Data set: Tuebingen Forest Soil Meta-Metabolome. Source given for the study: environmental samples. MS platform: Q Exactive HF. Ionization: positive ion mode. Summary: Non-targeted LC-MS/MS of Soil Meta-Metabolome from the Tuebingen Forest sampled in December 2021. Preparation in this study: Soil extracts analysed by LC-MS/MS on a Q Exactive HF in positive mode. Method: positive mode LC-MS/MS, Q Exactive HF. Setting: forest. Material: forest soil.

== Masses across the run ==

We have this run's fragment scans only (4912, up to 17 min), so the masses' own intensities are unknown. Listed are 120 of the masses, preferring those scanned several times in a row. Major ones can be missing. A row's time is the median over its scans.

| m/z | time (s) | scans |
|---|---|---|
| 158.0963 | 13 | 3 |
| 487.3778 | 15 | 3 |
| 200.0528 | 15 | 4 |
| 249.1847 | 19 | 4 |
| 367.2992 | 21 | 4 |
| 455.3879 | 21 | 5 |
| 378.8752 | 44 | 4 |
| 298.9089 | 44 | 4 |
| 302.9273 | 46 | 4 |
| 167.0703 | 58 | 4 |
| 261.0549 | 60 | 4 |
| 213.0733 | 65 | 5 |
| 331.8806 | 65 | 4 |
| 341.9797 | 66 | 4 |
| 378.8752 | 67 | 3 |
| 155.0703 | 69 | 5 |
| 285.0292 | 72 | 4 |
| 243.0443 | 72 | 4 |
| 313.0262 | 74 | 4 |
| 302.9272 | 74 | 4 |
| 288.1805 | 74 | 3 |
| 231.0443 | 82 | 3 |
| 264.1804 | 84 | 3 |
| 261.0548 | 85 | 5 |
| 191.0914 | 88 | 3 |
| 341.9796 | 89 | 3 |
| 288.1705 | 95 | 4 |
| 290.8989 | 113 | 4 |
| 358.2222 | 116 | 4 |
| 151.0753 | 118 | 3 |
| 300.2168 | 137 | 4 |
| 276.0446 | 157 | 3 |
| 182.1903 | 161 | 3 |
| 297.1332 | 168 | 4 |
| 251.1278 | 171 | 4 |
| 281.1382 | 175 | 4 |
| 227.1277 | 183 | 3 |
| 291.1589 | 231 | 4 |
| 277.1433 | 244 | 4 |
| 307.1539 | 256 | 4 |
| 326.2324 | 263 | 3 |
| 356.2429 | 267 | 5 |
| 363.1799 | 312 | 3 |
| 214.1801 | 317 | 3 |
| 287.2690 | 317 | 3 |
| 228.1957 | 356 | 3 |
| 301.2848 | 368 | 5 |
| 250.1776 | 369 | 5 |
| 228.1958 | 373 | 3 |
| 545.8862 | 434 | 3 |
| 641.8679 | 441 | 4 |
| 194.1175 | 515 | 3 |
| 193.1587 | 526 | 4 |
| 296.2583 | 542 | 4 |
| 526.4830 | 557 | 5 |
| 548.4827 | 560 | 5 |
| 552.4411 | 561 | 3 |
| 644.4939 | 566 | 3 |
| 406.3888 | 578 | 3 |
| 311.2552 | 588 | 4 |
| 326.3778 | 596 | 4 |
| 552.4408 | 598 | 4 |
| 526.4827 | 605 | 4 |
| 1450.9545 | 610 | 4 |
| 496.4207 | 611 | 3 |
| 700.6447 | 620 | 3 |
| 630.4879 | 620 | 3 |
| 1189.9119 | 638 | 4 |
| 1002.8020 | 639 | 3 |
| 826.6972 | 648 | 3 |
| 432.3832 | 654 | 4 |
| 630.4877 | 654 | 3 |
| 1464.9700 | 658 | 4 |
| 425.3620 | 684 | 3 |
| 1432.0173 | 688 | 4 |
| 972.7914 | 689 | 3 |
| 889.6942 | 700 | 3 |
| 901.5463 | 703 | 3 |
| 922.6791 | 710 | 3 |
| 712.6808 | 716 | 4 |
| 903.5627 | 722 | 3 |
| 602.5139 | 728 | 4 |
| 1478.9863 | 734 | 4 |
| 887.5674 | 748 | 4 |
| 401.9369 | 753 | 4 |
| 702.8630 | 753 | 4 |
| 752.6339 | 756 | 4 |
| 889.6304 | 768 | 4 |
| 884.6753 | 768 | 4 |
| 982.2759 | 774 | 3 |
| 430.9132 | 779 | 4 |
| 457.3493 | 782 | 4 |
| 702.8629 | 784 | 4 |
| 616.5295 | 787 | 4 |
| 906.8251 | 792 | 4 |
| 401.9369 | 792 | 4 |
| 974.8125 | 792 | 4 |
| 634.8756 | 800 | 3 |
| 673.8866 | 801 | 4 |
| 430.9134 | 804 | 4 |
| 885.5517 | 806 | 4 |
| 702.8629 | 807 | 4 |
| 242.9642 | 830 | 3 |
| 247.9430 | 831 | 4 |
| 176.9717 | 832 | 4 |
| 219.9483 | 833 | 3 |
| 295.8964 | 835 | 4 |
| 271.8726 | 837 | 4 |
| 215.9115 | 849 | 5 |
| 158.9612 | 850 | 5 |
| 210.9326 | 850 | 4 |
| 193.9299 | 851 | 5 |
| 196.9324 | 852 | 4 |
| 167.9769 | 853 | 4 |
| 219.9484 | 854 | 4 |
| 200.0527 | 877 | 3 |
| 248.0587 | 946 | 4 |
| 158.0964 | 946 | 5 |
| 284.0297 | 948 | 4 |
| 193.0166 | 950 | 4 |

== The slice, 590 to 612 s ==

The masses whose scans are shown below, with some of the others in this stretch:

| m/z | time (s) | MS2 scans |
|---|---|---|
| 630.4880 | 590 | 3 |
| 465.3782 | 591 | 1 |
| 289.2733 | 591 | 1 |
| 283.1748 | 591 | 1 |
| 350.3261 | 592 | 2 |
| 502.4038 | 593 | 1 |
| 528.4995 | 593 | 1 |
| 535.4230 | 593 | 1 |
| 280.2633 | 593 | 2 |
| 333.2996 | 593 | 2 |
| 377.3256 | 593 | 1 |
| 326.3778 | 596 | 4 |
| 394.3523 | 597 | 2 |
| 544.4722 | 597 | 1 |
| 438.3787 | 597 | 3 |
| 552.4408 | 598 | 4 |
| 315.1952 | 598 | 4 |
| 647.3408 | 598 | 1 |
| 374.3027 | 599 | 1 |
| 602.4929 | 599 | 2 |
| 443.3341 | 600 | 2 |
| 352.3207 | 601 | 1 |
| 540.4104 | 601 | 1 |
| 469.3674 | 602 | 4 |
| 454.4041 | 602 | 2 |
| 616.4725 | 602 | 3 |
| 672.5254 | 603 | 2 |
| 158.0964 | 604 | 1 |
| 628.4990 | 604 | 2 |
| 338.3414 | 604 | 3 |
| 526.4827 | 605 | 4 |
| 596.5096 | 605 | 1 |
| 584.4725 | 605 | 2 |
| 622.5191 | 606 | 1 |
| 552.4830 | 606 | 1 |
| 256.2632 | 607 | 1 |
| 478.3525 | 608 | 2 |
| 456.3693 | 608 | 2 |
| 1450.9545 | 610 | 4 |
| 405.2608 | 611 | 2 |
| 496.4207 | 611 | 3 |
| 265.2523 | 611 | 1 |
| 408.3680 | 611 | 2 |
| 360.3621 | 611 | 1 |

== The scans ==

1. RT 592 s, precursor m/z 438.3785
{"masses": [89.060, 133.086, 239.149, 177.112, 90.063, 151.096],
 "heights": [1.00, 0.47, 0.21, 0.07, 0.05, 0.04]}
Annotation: Likely formula C23H48O6 ([M+NH4]+, ion C23H52NO6+). (p = 0.97). Class: Organooxygen compounds.
Peaks: m/z 239.149 C10H23O6+; m/z 151.096 C6H15O4+

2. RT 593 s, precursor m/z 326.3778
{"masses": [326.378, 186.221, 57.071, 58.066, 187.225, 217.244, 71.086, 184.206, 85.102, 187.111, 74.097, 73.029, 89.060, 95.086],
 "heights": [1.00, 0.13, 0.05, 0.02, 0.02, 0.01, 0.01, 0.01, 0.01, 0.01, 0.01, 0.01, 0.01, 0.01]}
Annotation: [M]+ of C22H48N: Didecyl-dimethylammonium, CCCCCCCCCC[N+](C)(C)CCCCCCCCCC, or an isomer much like it. (p = 0.94). Class: Organonitrogen compounds.
Peaks: m/z 326.378 C22H48N+ precursor; m/z 186.221 C12H28N+; m/z 184.206 C12H26N+; m/z 85.102 C6H13+; m/z 74.097 C4H12N+; m/z 71.086 C5H11+; m/z 58.066 C3H8N+; m/z 57.071 C4H9+

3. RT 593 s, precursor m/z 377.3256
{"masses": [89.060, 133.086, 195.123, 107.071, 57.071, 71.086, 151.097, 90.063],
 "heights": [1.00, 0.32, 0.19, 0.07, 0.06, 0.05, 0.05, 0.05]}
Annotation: [M+H]+ of C21H44O5; a weak lead is 2-[2-[2-(2-tridecoxyethoxy)ethoxy]ethoxy]ethanol, CCCCCCCCCCCCCOCCOCCOCCOCCO or something close to it. (p = 0.57). Class: Organooxygen compounds.
Peaks: m/z 195.123 C8H19O5+; m/z 151.097 C6H15O4+; m/z 107.071 C4H11O3+; m/z 71.086 C5H11+; m/z 57.071 C4H9+

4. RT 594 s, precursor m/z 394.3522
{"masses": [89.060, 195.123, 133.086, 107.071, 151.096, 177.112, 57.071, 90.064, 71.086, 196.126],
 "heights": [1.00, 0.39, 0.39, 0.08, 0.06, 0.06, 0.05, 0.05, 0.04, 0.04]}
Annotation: Elutes with scan 3, and the two masses fit one molecule, C21H44O5, as [M+H]+ there and [M+NH4]+ here. The ion is then C21H48NO5+.
Chance of each structure for C21H44O5 [M+NH4]+: 2-[2-[2-(2-tridecoxyethoxy)ethoxy]ethoxy]ethanol, CCCCCCCCCCCCCOCCOCCOCCOCCO, p=0.13; 2-[2-[2-(2-tridecan-7-yloxyethoxy)ethoxy]ethoxy]ethanol, CCCCCCC(CCCCCC)OCCOCCOCCOCCO, p=0.06; CCCCCCCCCCCC(C)OCCOCCOCCOCCO (in silico), p=0.04; something else, p=0.77
Peaks: m/z 195.123 C8H19O5+; m/z 151.096 C6H15O4+; m/z 107.071 C4H11O3+; m/z 71.086 C5H11+; m/z 57.071 C4H9+

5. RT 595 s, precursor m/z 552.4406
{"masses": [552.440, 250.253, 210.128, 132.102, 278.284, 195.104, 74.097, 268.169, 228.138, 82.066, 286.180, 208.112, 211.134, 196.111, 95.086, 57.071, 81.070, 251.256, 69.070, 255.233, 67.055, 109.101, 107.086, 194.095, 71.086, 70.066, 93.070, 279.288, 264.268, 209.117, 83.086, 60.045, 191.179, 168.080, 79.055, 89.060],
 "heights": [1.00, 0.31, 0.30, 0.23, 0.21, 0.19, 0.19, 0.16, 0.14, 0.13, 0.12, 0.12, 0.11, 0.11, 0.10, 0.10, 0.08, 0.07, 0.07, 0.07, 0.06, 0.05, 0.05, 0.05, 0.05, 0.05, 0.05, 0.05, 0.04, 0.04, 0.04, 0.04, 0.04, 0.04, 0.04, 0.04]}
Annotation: Small ions: 132.102 C6H14NO2+, 109.101 C8H13+, 107.086 C8H11+, 95.086 C7H11+, 93.070 C7H9+, 89.060 C4H9O2+, 83.086 C6H11+, 82.066 C5H8N+, 81.070 C6H9+, 79.055 C6H7+, 74.097 C4H12N+, 69.070 C5H9+. No formula scored well. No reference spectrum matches.

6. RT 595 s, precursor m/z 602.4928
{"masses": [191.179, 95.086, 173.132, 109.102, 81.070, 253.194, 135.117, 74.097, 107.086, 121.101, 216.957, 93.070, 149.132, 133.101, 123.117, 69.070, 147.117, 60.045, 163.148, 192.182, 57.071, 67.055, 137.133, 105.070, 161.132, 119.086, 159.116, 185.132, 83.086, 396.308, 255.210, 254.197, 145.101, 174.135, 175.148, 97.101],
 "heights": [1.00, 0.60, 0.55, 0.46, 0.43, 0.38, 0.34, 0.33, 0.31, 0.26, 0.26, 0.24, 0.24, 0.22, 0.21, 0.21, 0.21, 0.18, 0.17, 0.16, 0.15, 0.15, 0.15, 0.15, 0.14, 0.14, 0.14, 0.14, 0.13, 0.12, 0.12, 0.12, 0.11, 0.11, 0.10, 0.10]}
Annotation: Candidate ion formulas, none certain: C41H64NO2+, score 0.83. If C41H64NO2+: fragment formulas: 255.210 C19H27+, 191.179 C14H23+, 185.132 C14H17+, 175.148 C13H19+, 173.132 C13H17+, 163.148 C12H19+, 161.132 C12H17+, 159.116 C12H15+, 149.132 C11H17+, 147.117 C11H15+, 145.101 C11H13+, 137.133 C10H17+, 135.117 C10H15+, 123.117 C9H15+, 119.086 C9H11+, 109.102 C8H13+, 107.086 C8H11+, 105.070 C8H9+, 97.101 C7H13+, 95.086 C7H11+, 93.070 C7H9+, 83.086 C6H11+, 81.070 C6H9+, 74.097 C4H12N+, 69.070 C5H9+, 67.055 C5H7+, 60.045 C2H6NO+, 57.071 C4H9+. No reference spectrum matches.

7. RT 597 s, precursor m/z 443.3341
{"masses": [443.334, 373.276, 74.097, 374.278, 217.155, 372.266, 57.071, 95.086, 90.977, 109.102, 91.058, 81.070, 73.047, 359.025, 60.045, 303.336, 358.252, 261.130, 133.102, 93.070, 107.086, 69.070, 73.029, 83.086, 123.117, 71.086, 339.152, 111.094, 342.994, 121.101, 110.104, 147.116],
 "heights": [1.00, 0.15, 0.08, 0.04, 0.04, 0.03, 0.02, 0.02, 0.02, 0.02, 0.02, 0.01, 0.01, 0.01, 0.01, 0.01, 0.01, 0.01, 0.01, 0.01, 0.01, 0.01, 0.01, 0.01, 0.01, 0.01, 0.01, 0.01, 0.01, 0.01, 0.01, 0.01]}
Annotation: Ion formula probably C23H48NaO6+. A better scan would help confirm this.

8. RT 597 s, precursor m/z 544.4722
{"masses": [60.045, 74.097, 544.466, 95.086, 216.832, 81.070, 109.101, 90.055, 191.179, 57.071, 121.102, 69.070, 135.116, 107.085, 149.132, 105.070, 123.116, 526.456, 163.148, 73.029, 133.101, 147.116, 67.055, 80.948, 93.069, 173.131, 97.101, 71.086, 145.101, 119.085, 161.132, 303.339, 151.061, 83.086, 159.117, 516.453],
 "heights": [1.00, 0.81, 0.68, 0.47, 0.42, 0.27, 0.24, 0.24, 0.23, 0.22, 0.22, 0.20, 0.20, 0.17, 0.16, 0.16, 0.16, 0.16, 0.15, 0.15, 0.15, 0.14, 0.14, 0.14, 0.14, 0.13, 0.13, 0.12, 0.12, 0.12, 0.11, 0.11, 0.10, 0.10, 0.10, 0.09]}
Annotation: Small ions: 161.132 C12H17+, 159.117 C12H15+, 149.132 C11H17+, 109.101 C8H13+, 105.070 C8H9+, 97.101 C7H13+, 95.086 C7H11+, 90.055 C3H8NO2+, 83.086 C6H11+, 81.070 C6H9+, 74.097 C4H12N+, 73.029 C3H5O2+, 71.086 C5H11+, 69.070 C5H9+, 67.055 C5H7+. No formula scored well. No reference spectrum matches.

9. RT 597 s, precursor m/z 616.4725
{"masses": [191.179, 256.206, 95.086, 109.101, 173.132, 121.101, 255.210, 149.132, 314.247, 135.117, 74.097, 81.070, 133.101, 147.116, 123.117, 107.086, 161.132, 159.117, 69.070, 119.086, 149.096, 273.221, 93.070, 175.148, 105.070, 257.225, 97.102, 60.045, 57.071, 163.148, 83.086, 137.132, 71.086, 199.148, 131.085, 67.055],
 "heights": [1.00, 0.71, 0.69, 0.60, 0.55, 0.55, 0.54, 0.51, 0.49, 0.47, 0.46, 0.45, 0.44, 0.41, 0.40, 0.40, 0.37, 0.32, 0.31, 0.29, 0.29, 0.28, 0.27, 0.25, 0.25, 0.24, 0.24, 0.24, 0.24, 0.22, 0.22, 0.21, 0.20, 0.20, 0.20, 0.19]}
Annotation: Small ions: 163.148 C12H19+, 149.132 C11H17+, 149.096 C10H13O+, 137.132 C10H17+, 135.117 C10H15+, 123.117 C9H15+, 119.086 C9H11+, 109.101 C8H13+, 107.086 C8H11+, 105.070 C8H9+, 97.102 C7H13+, 95.086 C7H11+, 93.070 C7H9+, 83.086 C6H11+, 81.070 C6H9+, 74.097 C4H12N+, 71.086 C5H11+, 69.070 C5H9+. No formula scored well. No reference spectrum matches.

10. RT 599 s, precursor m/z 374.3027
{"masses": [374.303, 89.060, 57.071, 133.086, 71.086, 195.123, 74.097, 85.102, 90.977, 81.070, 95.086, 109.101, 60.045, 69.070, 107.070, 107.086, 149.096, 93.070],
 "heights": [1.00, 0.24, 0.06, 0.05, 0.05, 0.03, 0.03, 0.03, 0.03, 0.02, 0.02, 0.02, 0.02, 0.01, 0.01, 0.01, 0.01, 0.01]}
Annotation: The ion is C22H41NNaO2+. This ion alone may not settle the call. (p = 0.98).
Peaks: m/z 374.303 C22H41NNaO2+ precursor; m/z 149.096 C10H13O+; m/z 109.101 C8H13+; m/z 107.086 C8H11+; m/z 95.086 C7H11+; m/z 93.070 C7H9+; m/z 85.102 C6H13+; m/z 81.070 C6H9+; m/z 74.097 C4H12N+; m/z 71.086 C5H11+; m/z 69.070 C5H9+; m/z 60.045 C2H6NO+; m/z 57.071 C4H9+

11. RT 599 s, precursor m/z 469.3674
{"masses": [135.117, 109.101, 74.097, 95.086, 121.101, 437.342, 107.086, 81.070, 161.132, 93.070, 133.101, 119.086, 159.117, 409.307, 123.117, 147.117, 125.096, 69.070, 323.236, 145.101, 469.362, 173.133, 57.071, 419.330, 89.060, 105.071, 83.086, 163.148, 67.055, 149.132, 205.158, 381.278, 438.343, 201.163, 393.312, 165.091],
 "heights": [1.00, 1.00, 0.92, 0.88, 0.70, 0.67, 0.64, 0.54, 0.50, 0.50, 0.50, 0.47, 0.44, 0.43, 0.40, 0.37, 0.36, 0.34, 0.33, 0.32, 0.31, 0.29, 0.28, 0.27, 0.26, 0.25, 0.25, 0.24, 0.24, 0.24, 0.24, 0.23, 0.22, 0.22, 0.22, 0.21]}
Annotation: The ion is C31H49O3+. (p = 0.99).
Peaks: m/z 437.342 C30H45O2+; m/z 419.330 C30H43O+; m/z 205.158 C14H21O+; m/z 201.163 C15H21+; m/z 173.133 C13H17+; m/z 165.091 C10H13O2+; m/z 163.148 C12H19+; m/z 161.132 C12H17+; m/z 159.117 C12H15+; m/z 149.132 C11H17+; m/z 147.117 C11H15+; m/z 145.101 C11H13+; m/z 135.117 C10H15+; m/z 125.096 C8H13O+; m/z 123.117 C9H15+; m/z 119.086 C9H11+; m/z 109.101 C8H13+; m/z 107.086 C8H11+; m/z 105.071 C8H9+; m/z 95.086 C7H11+; m/z 93.070 C7H9+; m/z 83.086 C6H11+; m/z 81.070 C6H9+; m/z 69.070 C5H9+; m/z 67.055 C5H7+; m/z 57.071 C4H9+

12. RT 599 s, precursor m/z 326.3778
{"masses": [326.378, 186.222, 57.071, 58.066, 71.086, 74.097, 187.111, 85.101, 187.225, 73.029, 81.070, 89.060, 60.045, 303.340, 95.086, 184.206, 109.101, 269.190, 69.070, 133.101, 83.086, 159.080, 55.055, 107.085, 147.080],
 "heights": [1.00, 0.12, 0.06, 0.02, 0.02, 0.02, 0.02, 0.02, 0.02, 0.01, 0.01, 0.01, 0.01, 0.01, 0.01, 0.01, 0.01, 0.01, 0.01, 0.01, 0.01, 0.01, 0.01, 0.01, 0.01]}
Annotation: [M]+ of C22H48N: Didecyl-dimethylammonium, CCCCCCCCCC[N+](C)(C)CCCCCCCCCC, or an isomer much like it. (p = 0.91). Class: Organonitrogen compounds.
Peaks: m/z 326.378 C22H48N+ precursor; m/z 186.222 C12H28N+; m/z 184.206 C12H26N+; m/z 85.101 C6H13+; m/z 83.086 C6H11+; m/z 74.097 C4H12N+; m/z 71.086 C5H11+; m/z 69.070 C5H9+; m/z 58.066 C3H8N+; m/z 57.071 C4H9+; m/z 55.055 C4H7+

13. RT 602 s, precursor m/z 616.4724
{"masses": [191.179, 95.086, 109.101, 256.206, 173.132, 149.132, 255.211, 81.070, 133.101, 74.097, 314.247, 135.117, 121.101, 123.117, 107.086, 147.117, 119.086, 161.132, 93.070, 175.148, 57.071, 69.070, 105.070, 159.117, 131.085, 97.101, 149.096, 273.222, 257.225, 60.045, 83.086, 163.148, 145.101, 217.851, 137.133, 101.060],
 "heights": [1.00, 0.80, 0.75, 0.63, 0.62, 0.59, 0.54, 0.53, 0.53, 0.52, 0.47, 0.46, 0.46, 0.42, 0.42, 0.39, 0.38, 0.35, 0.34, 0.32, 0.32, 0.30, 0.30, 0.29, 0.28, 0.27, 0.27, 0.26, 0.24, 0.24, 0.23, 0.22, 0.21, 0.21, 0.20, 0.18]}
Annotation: Candidate ion formulas, none certain: C41H62NO3+, score 0.78. If C41H62NO3+: assigned product ions: 273.222 C19H29O+, 256.206 C18H26N+, 255.211 C19H27+, 191.179 C14H23+, 175.148 C13H19+, 173.132 C13H17+, 163.148 C12H19+, 161.132 C12H17+, 159.117 C12H15+, 149.132 C11H17+, 149.096 C10H13O+, 147.117 C11H15+, 145.101 C11H13+, 137.133 C10H17+, 135.117 C10H15+, 131.085 C10H11+, 123.117 C9H15+, 119.086 C9H11+, 109.101 C8H13+, 107.086 C8H11+, 105.070 C8H9+, 101.060 C5H9O2+, 97.101 C7H13+, 95.086 C7H11+, 93.070 C7H9+, 83.086 C6H11+, 81.070 C6H9+, 74.097 C4H12N+, 69.070 C5H9+, 60.045 C2H6NO+, 57.071 C4H9+. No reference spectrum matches.

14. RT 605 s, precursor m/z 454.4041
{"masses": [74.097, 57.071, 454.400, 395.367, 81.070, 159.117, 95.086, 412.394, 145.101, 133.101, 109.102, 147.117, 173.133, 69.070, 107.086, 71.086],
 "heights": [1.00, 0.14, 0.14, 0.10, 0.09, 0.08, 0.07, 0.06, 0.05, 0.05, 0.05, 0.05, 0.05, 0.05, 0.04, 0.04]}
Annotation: Ion formula probably C31H52NO+. This ion alone may not settle the call. (p = 0.89).
Peaks: m/z 412.394 C29H50N+; m/z 395.367 C29H47+; m/z 173.133 C13H17+; m/z 159.117 C12H15+; m/z 147.117 C11H15+; m/z 145.101 C11H13+; m/z 109.102 C8H13+; m/z 107.086 C8H11+; m/z 95.086 C7H11+; m/z 81.070 C6H9+; m/z 74.097 C4H12N+; m/z 71.086 C5H11+; m/z 69.070 C5H9+; m/z 57.071 C4H9+

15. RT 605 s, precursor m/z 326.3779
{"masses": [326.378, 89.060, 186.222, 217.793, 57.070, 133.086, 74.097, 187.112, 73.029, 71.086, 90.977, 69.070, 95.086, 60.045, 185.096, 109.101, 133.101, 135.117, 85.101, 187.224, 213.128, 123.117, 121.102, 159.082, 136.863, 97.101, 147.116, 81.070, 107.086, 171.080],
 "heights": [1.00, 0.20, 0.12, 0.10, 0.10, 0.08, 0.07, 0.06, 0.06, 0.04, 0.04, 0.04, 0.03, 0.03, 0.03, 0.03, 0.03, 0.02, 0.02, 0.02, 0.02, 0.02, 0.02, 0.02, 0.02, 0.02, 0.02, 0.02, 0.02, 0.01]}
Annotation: Ion formula probably C22H48N+.

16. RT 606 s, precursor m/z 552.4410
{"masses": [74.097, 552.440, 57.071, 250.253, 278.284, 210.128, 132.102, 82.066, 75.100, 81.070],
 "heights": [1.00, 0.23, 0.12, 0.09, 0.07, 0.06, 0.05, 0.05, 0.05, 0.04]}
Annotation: Candidate ion formulas, none certain: C36H58NO3+, score 0.77. If C36H58NO3+: peaks explained: 278.284 C19H36N+, 250.253 C17H32N+, 210.128 C15H16N+, 132.102 C6H14NO2+, 82.066 C5H8N+, 81.070 C6H9+, 74.097 C4H12N+, 57.071 C4H9+. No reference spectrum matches.

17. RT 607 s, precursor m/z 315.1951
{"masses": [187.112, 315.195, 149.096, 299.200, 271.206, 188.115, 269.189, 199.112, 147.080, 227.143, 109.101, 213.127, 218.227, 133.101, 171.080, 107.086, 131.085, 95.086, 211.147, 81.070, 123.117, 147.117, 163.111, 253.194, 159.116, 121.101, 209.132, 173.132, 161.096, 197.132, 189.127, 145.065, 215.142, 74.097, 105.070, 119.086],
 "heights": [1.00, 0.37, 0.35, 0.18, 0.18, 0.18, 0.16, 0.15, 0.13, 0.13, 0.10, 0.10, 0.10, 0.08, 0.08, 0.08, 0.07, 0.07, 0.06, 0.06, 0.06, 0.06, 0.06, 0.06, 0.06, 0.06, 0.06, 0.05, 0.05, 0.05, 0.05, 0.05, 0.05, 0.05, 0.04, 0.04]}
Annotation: The ion is C20H27O3+. (p = 1.00). Class: Prenol lipids.
Peaks: m/z 315.195 C20H27O3+ precursor; m/z 271.206 C19H27O+; m/z 227.143 C16H19O+; m/z 213.127 C15H17O+; m/z 209.132 C16H17+; m/z 199.112 C14H15O+; m/z 197.132 C15H17+; m/z 189.127 C13H17O+; m/z 187.112 C13H15O+; m/z 173.132 C13H17+; m/z 171.080 C12H11O+; m/z 163.111 C11H15O+; m/z 161.096 C11H13O+; m/z 159.116 C12H15+; m/z 149.096 C10H13O+; m/z 147.117 C11H15+; m/z 147.080 C10H11O+; m/z 145.065 C10H9O+; m/z 131.085 C10H11+; m/z 123.117 C9H15+; m/z 119.086 C9H11+; m/z 109.101 C8H13+; m/z 107.086 C8H11+; m/z 105.070 C8H9+; m/z 95.086 C7H11+; m/z 81.070 C6H9+

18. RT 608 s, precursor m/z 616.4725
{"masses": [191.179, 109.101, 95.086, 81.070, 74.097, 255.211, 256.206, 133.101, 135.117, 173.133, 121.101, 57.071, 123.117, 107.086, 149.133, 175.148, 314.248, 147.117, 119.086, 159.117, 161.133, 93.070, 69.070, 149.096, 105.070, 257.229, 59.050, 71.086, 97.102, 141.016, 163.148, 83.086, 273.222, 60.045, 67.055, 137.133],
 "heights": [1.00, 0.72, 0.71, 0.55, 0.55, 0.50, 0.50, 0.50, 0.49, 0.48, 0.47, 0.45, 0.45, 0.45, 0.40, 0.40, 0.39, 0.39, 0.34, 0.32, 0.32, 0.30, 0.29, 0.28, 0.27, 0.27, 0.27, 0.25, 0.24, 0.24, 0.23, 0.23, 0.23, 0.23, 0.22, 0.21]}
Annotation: Candidate ion formulas, none certain: C41H62NO3+, score 0.68. If C41H62NO3+: fragment formulas: 314.248 C21H32NO+, 273.222 C19H29O+, 256.206 C18H26N+, 255.211 C19H27+, 191.179 C14H23+, 175.148 C13H19+, 173.133 C13H17+, 163.148 C12H19+, 161.133 C12H17+, 159.117 C12H15+, 149.133 C11H17+, 149.096 C10H13O+, 147.117 C11H15+, 137.133 C10H17+, 135.117 C10H15+, 123.117 C9H15+, 119.086 C9H11+, 109.101 C8H13+, 107.086 C8H11+, 105.070 C8H9+, 97.102 C7H13+, 95.086 C7H11+, 93.070 C7H9+, 83.086 C6H11+, 81.070 C6H9+, 74.097 C4H12N+, 71.086 C5H11+, 69.070 C5H9+, 67.055 C5H7+, 60.045 C2H6NO+, 59.050 C3H7O+, 57.071 C4H9+. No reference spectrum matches.

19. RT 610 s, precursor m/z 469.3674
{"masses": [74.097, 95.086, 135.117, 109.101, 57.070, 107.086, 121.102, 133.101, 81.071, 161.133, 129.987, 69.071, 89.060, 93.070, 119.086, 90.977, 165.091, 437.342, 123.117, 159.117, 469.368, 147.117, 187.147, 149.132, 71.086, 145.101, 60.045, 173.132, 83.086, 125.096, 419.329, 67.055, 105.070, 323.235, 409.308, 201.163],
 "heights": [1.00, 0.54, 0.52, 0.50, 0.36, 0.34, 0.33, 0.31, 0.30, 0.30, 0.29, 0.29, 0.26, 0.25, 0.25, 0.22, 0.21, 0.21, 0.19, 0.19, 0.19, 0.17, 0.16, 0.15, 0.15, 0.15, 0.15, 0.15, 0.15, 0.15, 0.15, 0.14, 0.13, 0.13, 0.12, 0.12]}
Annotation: The ion is C31H49O3+. (p = 0.99).
Peaks: m/z 469.368 C31H49O3+ precursor; m/z 437.342 C30H45O2+; m/z 201.163 C15H21+; m/z 173.132 C13H17+; m/z 165.091 C10H13O2+; m/z 161.133 C12H17+; m/z 159.117 C12H15+; m/z 149.132 C11H17+; m/z 147.117 C11H15+; m/z 145.101 C11H13+; m/z 135.117 C10H15+; m/z 125.096 C8H13O+; m/z 123.117 C9H15+; m/z 119.086 C9H11+; m/z 109.101 C8H13+; m/z 107.086 C8H11+; m/z 105.070 C8H9+; m/z 95.086 C7H11+; m/z 93.070 C7H9+; m/z 83.086 C6H11+; m/z 81.071 C6H9+; m/z 71.086 C5H11+; m/z 69.071 C5H9+; m/z 67.055 C5H7+; m/z 57.070 C4H9+

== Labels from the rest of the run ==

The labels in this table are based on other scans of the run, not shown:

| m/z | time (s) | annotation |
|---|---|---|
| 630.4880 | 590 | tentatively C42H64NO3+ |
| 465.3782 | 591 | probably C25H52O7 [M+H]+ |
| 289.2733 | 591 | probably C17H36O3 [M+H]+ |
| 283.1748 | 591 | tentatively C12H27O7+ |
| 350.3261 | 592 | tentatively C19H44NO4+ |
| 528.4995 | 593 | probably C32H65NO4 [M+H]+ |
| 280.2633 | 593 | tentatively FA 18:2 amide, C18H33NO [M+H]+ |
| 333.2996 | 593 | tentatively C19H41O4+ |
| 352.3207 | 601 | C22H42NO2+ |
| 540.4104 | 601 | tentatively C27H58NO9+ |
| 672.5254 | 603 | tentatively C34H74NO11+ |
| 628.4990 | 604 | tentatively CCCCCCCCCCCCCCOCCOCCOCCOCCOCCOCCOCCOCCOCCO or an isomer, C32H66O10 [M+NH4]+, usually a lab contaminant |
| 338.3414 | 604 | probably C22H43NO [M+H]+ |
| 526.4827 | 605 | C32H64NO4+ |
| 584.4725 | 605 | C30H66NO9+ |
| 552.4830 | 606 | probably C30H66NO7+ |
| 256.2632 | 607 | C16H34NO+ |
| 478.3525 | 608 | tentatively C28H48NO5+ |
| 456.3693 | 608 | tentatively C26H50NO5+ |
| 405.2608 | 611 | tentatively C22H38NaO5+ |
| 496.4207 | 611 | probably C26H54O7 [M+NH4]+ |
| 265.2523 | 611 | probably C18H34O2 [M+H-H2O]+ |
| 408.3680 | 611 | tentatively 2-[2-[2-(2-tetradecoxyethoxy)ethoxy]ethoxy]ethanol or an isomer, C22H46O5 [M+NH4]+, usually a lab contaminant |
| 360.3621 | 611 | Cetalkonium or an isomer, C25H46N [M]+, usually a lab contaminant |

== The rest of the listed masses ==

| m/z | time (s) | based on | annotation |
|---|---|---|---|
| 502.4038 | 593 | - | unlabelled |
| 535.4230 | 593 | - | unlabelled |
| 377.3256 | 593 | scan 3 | tentatively 2-[2-[2-(2-tridecoxyethoxy)ethoxy]ethoxy]ethanol or an isomer, C21H44O5 [M+H]+, usually a lab contaminant |
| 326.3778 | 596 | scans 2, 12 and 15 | Didecyl-dimethylammonium or an isomer, C22H48N [M]+, usually a lab contaminant |
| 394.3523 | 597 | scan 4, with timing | probably [M+NH4]+ of the molecule that gives 377.3256 (C21H44O5), usually a lab contaminant |
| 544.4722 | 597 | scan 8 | unlabelled |
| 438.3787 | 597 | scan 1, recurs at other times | probably C23H48O6 [M+NH4]+ (perhaps background, or a peak's tail) |
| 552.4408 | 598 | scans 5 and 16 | unlabelled |
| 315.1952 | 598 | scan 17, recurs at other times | C20H27O3+ (perhaps background, or a peak's tail) |
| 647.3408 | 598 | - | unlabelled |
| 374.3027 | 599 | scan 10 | probably C22H41NNaO2+ |
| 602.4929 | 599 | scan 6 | unlabelled |
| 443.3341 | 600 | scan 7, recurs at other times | tentatively C23H48NaO6+ (perhaps background, or a peak's tail) |
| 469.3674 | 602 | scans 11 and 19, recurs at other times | C31H49O3+ (perhaps background, or a peak's tail) |
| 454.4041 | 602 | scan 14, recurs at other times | tentatively C31H52NO+ (perhaps background, or a peak's tail) |
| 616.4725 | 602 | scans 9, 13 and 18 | unlabelled |
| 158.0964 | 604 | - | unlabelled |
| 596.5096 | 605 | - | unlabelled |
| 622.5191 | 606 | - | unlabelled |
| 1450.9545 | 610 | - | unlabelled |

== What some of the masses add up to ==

- At 593 s, 2 masses probably come from one molecule, tentatively 2-[2-[2-(2-tridecoxyethoxy)ethoxy]ethoxy]ethanol or an isomer (C21H44O5), usually a lab contaminant: 377.3256 [M+H]+ and 394.3523 [M+NH4]+.